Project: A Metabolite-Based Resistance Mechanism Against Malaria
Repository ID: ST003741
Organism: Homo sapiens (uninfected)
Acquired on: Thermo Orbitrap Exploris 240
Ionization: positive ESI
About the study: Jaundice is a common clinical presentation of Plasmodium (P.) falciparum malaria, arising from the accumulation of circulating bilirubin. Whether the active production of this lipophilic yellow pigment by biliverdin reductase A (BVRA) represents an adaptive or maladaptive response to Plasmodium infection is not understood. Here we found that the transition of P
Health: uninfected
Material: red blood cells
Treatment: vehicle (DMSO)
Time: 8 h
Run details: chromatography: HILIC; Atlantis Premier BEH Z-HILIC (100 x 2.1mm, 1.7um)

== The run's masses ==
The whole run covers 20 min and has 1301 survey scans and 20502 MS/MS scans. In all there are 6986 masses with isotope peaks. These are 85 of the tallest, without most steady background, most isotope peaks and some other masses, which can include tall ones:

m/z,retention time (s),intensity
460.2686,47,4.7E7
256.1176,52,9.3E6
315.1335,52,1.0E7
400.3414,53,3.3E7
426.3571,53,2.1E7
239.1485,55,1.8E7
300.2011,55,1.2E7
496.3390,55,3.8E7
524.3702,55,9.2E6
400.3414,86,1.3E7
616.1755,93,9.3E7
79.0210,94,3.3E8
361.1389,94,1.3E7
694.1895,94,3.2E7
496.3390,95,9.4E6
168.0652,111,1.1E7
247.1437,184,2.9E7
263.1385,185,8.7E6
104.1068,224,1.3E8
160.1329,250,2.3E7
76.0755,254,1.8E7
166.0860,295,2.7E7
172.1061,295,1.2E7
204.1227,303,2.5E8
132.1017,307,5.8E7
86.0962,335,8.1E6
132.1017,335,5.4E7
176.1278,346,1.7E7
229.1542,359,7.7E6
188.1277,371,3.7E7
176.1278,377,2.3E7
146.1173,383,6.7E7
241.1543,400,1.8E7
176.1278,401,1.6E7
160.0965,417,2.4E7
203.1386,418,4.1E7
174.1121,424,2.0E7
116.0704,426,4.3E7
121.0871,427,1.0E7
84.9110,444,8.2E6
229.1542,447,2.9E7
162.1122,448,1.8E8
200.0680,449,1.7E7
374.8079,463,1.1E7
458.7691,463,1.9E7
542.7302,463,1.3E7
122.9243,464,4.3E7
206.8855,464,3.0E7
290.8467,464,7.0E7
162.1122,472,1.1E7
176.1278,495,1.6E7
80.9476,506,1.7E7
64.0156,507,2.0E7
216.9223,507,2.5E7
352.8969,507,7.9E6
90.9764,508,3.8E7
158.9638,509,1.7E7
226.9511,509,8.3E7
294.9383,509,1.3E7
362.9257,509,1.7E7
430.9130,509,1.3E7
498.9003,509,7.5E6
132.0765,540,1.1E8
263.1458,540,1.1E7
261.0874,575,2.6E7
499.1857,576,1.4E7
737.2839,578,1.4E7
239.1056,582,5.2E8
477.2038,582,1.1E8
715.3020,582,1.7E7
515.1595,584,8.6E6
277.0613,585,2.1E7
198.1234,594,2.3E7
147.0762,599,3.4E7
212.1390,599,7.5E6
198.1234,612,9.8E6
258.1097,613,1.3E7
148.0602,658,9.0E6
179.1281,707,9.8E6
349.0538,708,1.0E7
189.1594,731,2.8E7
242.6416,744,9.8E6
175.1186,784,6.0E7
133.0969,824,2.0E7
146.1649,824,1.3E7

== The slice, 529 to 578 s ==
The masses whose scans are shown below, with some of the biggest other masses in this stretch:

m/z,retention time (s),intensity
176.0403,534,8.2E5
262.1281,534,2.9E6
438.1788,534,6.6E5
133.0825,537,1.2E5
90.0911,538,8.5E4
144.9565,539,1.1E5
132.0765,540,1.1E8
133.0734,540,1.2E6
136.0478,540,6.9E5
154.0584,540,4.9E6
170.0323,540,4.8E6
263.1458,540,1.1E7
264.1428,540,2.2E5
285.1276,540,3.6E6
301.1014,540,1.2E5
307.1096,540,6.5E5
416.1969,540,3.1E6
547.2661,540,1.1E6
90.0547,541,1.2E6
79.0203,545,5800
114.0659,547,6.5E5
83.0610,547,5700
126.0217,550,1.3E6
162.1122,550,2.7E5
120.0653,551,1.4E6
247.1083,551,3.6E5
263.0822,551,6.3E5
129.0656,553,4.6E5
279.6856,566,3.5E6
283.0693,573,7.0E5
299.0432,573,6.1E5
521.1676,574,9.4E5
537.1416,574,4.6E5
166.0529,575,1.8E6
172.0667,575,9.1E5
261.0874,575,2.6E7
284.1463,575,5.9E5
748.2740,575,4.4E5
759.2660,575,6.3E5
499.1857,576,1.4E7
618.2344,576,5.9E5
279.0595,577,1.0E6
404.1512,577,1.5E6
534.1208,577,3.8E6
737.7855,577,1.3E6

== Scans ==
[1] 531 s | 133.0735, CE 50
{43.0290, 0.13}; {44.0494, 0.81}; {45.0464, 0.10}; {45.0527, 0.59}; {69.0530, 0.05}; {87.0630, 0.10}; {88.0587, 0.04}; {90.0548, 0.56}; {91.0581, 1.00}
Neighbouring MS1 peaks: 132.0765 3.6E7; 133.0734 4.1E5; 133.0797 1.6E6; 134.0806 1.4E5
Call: No annotation. The spectrum may be mixed.

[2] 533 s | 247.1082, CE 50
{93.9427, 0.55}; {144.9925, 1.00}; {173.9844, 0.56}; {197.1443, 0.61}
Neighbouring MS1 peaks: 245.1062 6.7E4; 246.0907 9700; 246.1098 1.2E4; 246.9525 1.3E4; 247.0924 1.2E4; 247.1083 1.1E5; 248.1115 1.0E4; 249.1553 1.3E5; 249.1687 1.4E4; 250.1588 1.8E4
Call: Ion formula C8H20N2NaO3S+; adduct and structure open. This ion alone may not settle the call. Much of the strong signal is not assigned to this ion.

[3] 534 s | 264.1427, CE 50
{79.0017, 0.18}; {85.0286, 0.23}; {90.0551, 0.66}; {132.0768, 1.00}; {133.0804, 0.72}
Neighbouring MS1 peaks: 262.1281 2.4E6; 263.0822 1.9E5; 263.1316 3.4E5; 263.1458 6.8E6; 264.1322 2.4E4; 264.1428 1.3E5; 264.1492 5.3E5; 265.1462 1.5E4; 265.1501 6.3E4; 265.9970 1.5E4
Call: Unassigned. The spectrum may be mixed.

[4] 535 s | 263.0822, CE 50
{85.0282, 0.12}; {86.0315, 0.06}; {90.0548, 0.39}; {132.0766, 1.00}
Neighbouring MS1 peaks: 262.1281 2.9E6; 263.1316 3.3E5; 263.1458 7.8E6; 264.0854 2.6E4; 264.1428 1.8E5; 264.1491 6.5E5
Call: Best ion formula, uncertain: C8H20KN2O3S+. This ion alone may not settle the call. The spectrum may be mixed.

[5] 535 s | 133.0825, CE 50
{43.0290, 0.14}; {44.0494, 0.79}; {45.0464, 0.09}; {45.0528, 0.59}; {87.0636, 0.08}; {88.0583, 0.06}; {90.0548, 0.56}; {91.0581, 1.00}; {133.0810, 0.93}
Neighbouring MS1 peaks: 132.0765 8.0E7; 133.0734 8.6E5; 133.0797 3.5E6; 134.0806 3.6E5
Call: Unassigned.

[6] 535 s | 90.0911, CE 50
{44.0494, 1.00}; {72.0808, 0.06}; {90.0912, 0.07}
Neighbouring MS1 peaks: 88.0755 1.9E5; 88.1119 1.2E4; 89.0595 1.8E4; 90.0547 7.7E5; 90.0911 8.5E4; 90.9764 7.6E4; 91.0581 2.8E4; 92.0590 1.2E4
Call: C4H12NO+; most likely C4H11NO as [M+H]+. No structure assigned. The spectrum may be mixed.
Assigned peaks:
- 90.0912 precursor
- 72.0808 C4H10N+ (H2O lost)
- 44.0494 C2H6N+ (C2H6O lost)
Chance of each structure for C4H11NO [M+H]+:
- Dimethylethanolamine, CN(C)CCO (0.41)
- 2-(ethylamino)ethanol, CCNCCO (0.05)
- something else (0.54)

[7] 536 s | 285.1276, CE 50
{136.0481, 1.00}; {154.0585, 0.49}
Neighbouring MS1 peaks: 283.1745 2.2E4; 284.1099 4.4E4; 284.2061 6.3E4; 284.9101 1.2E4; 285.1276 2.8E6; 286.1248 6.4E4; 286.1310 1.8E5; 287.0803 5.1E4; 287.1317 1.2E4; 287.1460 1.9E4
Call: Tentatively Creatine, CN(CC(=O)O)C(=N)N (C4H9N3O2, [2M+Na]+). Likely class: Carboxylic acids and derivatives. This ion alone may not settle the call.
Assigned peaks:
- 154.0585 C4H9N3NaO2+ (C4H9N3O2 lost)
- 136.0481 C4H7N3NaO+ (C4H11N3O3 lost)

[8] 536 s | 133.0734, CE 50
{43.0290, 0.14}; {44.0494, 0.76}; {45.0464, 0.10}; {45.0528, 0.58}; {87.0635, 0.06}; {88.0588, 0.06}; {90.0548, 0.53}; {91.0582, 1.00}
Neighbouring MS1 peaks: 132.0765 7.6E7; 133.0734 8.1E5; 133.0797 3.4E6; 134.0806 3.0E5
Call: Unknown. The spectrum may be mixed.

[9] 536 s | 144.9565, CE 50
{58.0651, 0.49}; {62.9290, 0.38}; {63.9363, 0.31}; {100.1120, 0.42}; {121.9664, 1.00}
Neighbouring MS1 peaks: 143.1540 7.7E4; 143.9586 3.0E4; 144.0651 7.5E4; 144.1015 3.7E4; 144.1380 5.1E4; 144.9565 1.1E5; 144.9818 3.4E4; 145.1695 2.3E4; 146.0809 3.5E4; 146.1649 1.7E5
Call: Reads as inorganic or metal-containing ion.

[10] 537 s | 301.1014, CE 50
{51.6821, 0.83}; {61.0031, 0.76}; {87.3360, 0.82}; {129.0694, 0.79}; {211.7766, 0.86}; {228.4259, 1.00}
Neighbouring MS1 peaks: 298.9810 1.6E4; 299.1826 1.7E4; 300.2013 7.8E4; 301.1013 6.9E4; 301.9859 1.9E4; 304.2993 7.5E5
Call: Elutes with scan 7, and the two masses fit one molecule, C4H9N3O2, as [2M+Na]+ there and [2M+K]+ here. So this ion is probably C8H18KN6O4+.

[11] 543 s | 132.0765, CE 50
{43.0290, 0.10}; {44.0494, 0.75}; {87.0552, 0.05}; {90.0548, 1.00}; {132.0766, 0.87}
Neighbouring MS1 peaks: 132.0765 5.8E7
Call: Elutes with scan 7, and the two masses fit one molecule, C4H9N3O2, as [2M+Na]+ there and [M+H]+ here. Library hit: Creatine; C4H9N3O2; [M+H]+; CN(CC(=O)O)C(=N)N.
Assigned peaks:
- 132.0766 precursor
- 90.0548 C3H8NO2+ (CH2N2 lost)
- 87.0552 C3H7N2O+ (CH3NO lost)
- 44.0494 C2H6N+ (C2H4N2O2 lost)

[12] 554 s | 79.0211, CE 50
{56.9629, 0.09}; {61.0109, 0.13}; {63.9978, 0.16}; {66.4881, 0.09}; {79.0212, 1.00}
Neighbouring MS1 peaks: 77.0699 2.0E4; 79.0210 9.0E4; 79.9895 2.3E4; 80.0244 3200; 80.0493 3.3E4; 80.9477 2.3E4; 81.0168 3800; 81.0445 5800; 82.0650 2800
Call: Likely Dimethyl sulfoxide, C[S+](C)[O-] (C2H6OS, [M+H]+).
Assigned peaks:
- 79.0212 precursor
- 61.0109 C2H5S+ (H2O lost)
Chance of each structure for C2H6OS [M+H]+:
- Dimethyl sulfoxide, C[S+](C)[O-] (0.86)
- something else (0.14)

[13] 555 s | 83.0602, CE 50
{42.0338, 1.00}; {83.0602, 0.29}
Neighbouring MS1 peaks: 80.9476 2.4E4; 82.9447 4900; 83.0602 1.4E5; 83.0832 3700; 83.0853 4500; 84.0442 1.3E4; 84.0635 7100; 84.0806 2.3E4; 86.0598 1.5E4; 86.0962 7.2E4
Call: Ion formula C4H7N2+; adduct and structure open. This scan alone may not settle the call.
Assigned peaks:
- 83.0602 precursor
- 42.0338 C2H4N+ (C2H3N lost)

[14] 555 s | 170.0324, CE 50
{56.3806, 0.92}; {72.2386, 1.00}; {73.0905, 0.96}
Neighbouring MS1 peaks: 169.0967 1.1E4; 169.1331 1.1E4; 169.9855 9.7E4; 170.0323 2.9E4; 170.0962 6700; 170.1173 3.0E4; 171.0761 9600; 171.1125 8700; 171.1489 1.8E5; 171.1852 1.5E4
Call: This mass peaks at the same time as that of scan 11, and together they fit one molecule, C4H9N3O2, as [M+H]+ there and [M+K]+ here. The ion is then C4H9KN3O2+.

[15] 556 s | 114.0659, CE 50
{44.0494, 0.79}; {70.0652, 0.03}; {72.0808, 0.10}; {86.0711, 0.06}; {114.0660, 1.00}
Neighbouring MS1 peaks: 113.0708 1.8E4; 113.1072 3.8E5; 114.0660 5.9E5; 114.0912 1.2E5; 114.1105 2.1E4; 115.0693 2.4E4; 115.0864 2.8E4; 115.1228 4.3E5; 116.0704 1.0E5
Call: Likely Creatinine, CN1CC(=O)NC1=N (C4H7N3O, [M+H]+). Likely class: Carboxylic acids and derivatives.
Assigned peaks:
- 114.0660 precursor
- 86.0711 C3H8N3+ (CO lost)
- 44.0494 C2H6N+ (C2H2N2O lost)
Chance of each structure for C4H7N3O [M+H]+:
- Creatinine, CN1CC(=O)NC1=N (0.87)
- something else (0.13)

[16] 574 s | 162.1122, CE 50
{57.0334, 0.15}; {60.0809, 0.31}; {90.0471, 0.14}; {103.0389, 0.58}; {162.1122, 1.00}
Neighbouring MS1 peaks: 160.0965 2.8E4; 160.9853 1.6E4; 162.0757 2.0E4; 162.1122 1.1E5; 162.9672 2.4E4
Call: Ion formula C7H16NO3+; adduct and structure open.
Assigned peaks:
- 162.1122 precursor
- 103.0389 C4H7O3+ (C3H9N lost)
- 90.0471 C7H6+•
- 60.0809 C3H10N+ (C4H6O3 lost)
- 57.0334 C3H5O+ (C4H11NO2 lost)

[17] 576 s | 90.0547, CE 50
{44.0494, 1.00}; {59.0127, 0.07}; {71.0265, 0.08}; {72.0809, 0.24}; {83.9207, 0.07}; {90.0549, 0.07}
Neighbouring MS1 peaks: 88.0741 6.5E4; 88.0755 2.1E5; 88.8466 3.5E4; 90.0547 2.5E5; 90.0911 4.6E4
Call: This mass peaks at the same time as that of scan 11, whose fragments include this mass, so it may be a piece broken off in the ion source. From this scan alone: C3H8NO2+; most likely C3H7NO2 as [M+H]+. No structure assigned.
Assigned peaks:
- 90.0549 precursor
- 59.0127 C2H3O2+ (CH5N lost)
- 44.0494 C2H6N+ (CH2O2 lost)
Chance of each structure for C3H7NO2 [M+H]+:
- Sarcosine, CNCC(=O)O (0.17)
- beta-Alanine, NCCC(=O)O (0.04)
- something else (0.79)

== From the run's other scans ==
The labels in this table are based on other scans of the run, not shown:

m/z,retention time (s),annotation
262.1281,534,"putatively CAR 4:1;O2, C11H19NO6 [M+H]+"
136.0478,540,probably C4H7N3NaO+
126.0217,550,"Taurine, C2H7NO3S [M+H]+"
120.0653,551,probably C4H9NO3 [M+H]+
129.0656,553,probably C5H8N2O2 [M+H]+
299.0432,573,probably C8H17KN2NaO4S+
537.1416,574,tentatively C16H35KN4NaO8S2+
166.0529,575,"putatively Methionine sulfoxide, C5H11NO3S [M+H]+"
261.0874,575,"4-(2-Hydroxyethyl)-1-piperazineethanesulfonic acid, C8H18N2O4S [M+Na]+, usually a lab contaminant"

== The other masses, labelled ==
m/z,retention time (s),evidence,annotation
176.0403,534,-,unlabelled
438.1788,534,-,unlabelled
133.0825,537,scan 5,unlabelled
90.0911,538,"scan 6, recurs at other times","probably C4H11NO [M+H]+ (the spectrum may be mixed) (perhaps background, or a peak's tail)"
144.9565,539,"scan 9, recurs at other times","probably an inorganic or metal-containing ion (perhaps background, or a peak's tail)"
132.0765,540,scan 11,"putatively Creatine, C4H9N3O2 [M+H]+"
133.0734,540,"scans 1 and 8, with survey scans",probably an isotope peak of 132.0765
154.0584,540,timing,probably [M+Na]+ of the molecule that gives 132.0765 (putatively Creatine)
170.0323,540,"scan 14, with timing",probably [M+K]+ of the molecule that gives 132.0765 (putatively Creatine)
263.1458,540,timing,probably [2M+H]+ of the molecule that gives 132.0765 (putatively Creatine)
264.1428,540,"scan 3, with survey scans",probably an isotope peak of 263.1458
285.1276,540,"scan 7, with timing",probably [2M+Na]+ of the molecule that gives 132.0765 (putatively Creatine)
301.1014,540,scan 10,"probably C8H18KN6O4+ (the spectrum may be mixed), which with 307.1096 fits [M+K]+ of C8H18N6O4"
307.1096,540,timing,probably [M+2Na-H]+ of the molecule that gives 301.1014 (C8H18N6O4)
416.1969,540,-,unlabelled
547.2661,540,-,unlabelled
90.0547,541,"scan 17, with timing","C3H8NO2+, probably an in-source fragment of the molecule that gives 132.0765 (putatively Creatine)"
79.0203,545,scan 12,"likely Dimethyl sulfoxide, C2H6OS [M+H]+, usually a lab contaminant"
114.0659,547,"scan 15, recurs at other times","likely Creatinine, C4H7N3O [M+H]+ (perhaps background, or a peak's tail)"
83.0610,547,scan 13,probably C4H7N2+
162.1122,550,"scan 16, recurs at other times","C7H16NO3+ (perhaps background, or a peak's tail)"
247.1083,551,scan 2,probably C8H20N2NaO3S+ (the spectrum may be mixed)
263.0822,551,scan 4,tentatively C8H20KN2O3S+ (the spectrum may be mixed)
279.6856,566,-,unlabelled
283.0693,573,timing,"probably [M+2Na-H]+ of the molecule that gives 261.0874 (C8H18N2O4S), usually a lab contaminant"
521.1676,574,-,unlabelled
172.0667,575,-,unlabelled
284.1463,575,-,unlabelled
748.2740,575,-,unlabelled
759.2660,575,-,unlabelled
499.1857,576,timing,"probably [2M+Na]+ of the molecule that gives 261.0874 (C8H18N2O4S), usually a lab contaminant"
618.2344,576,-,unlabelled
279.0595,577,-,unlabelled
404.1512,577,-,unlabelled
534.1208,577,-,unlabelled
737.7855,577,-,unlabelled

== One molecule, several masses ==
- At 540 s, 6 masses probably come from one molecule, putatively Creatine (C4H9N3O2): 132.0765 [M+H]+, 154.0584 [M+Na]+, 170.0323 [M+K]+, 263.1458 [2M+H]+, 285.1276 [2M+Na]+ and 90.0547 fragment.
- At 540 s, 2 masses probably come from one molecule, C8H18N6O4: 301.1014 [M+K]+ and 307.1096 [M+2Na-H]+.
- At 575 s, 3 masses probably come from one molecule, 4-(2-Hydroxyethyl)-1-piperazineethanesulfonic acid (C8H18N2O4S), usually a lab contaminant: 261.0874 [M+Na]+, 283.0693 [M+2Na-H]+ and 499.1857 [2M+Na]+.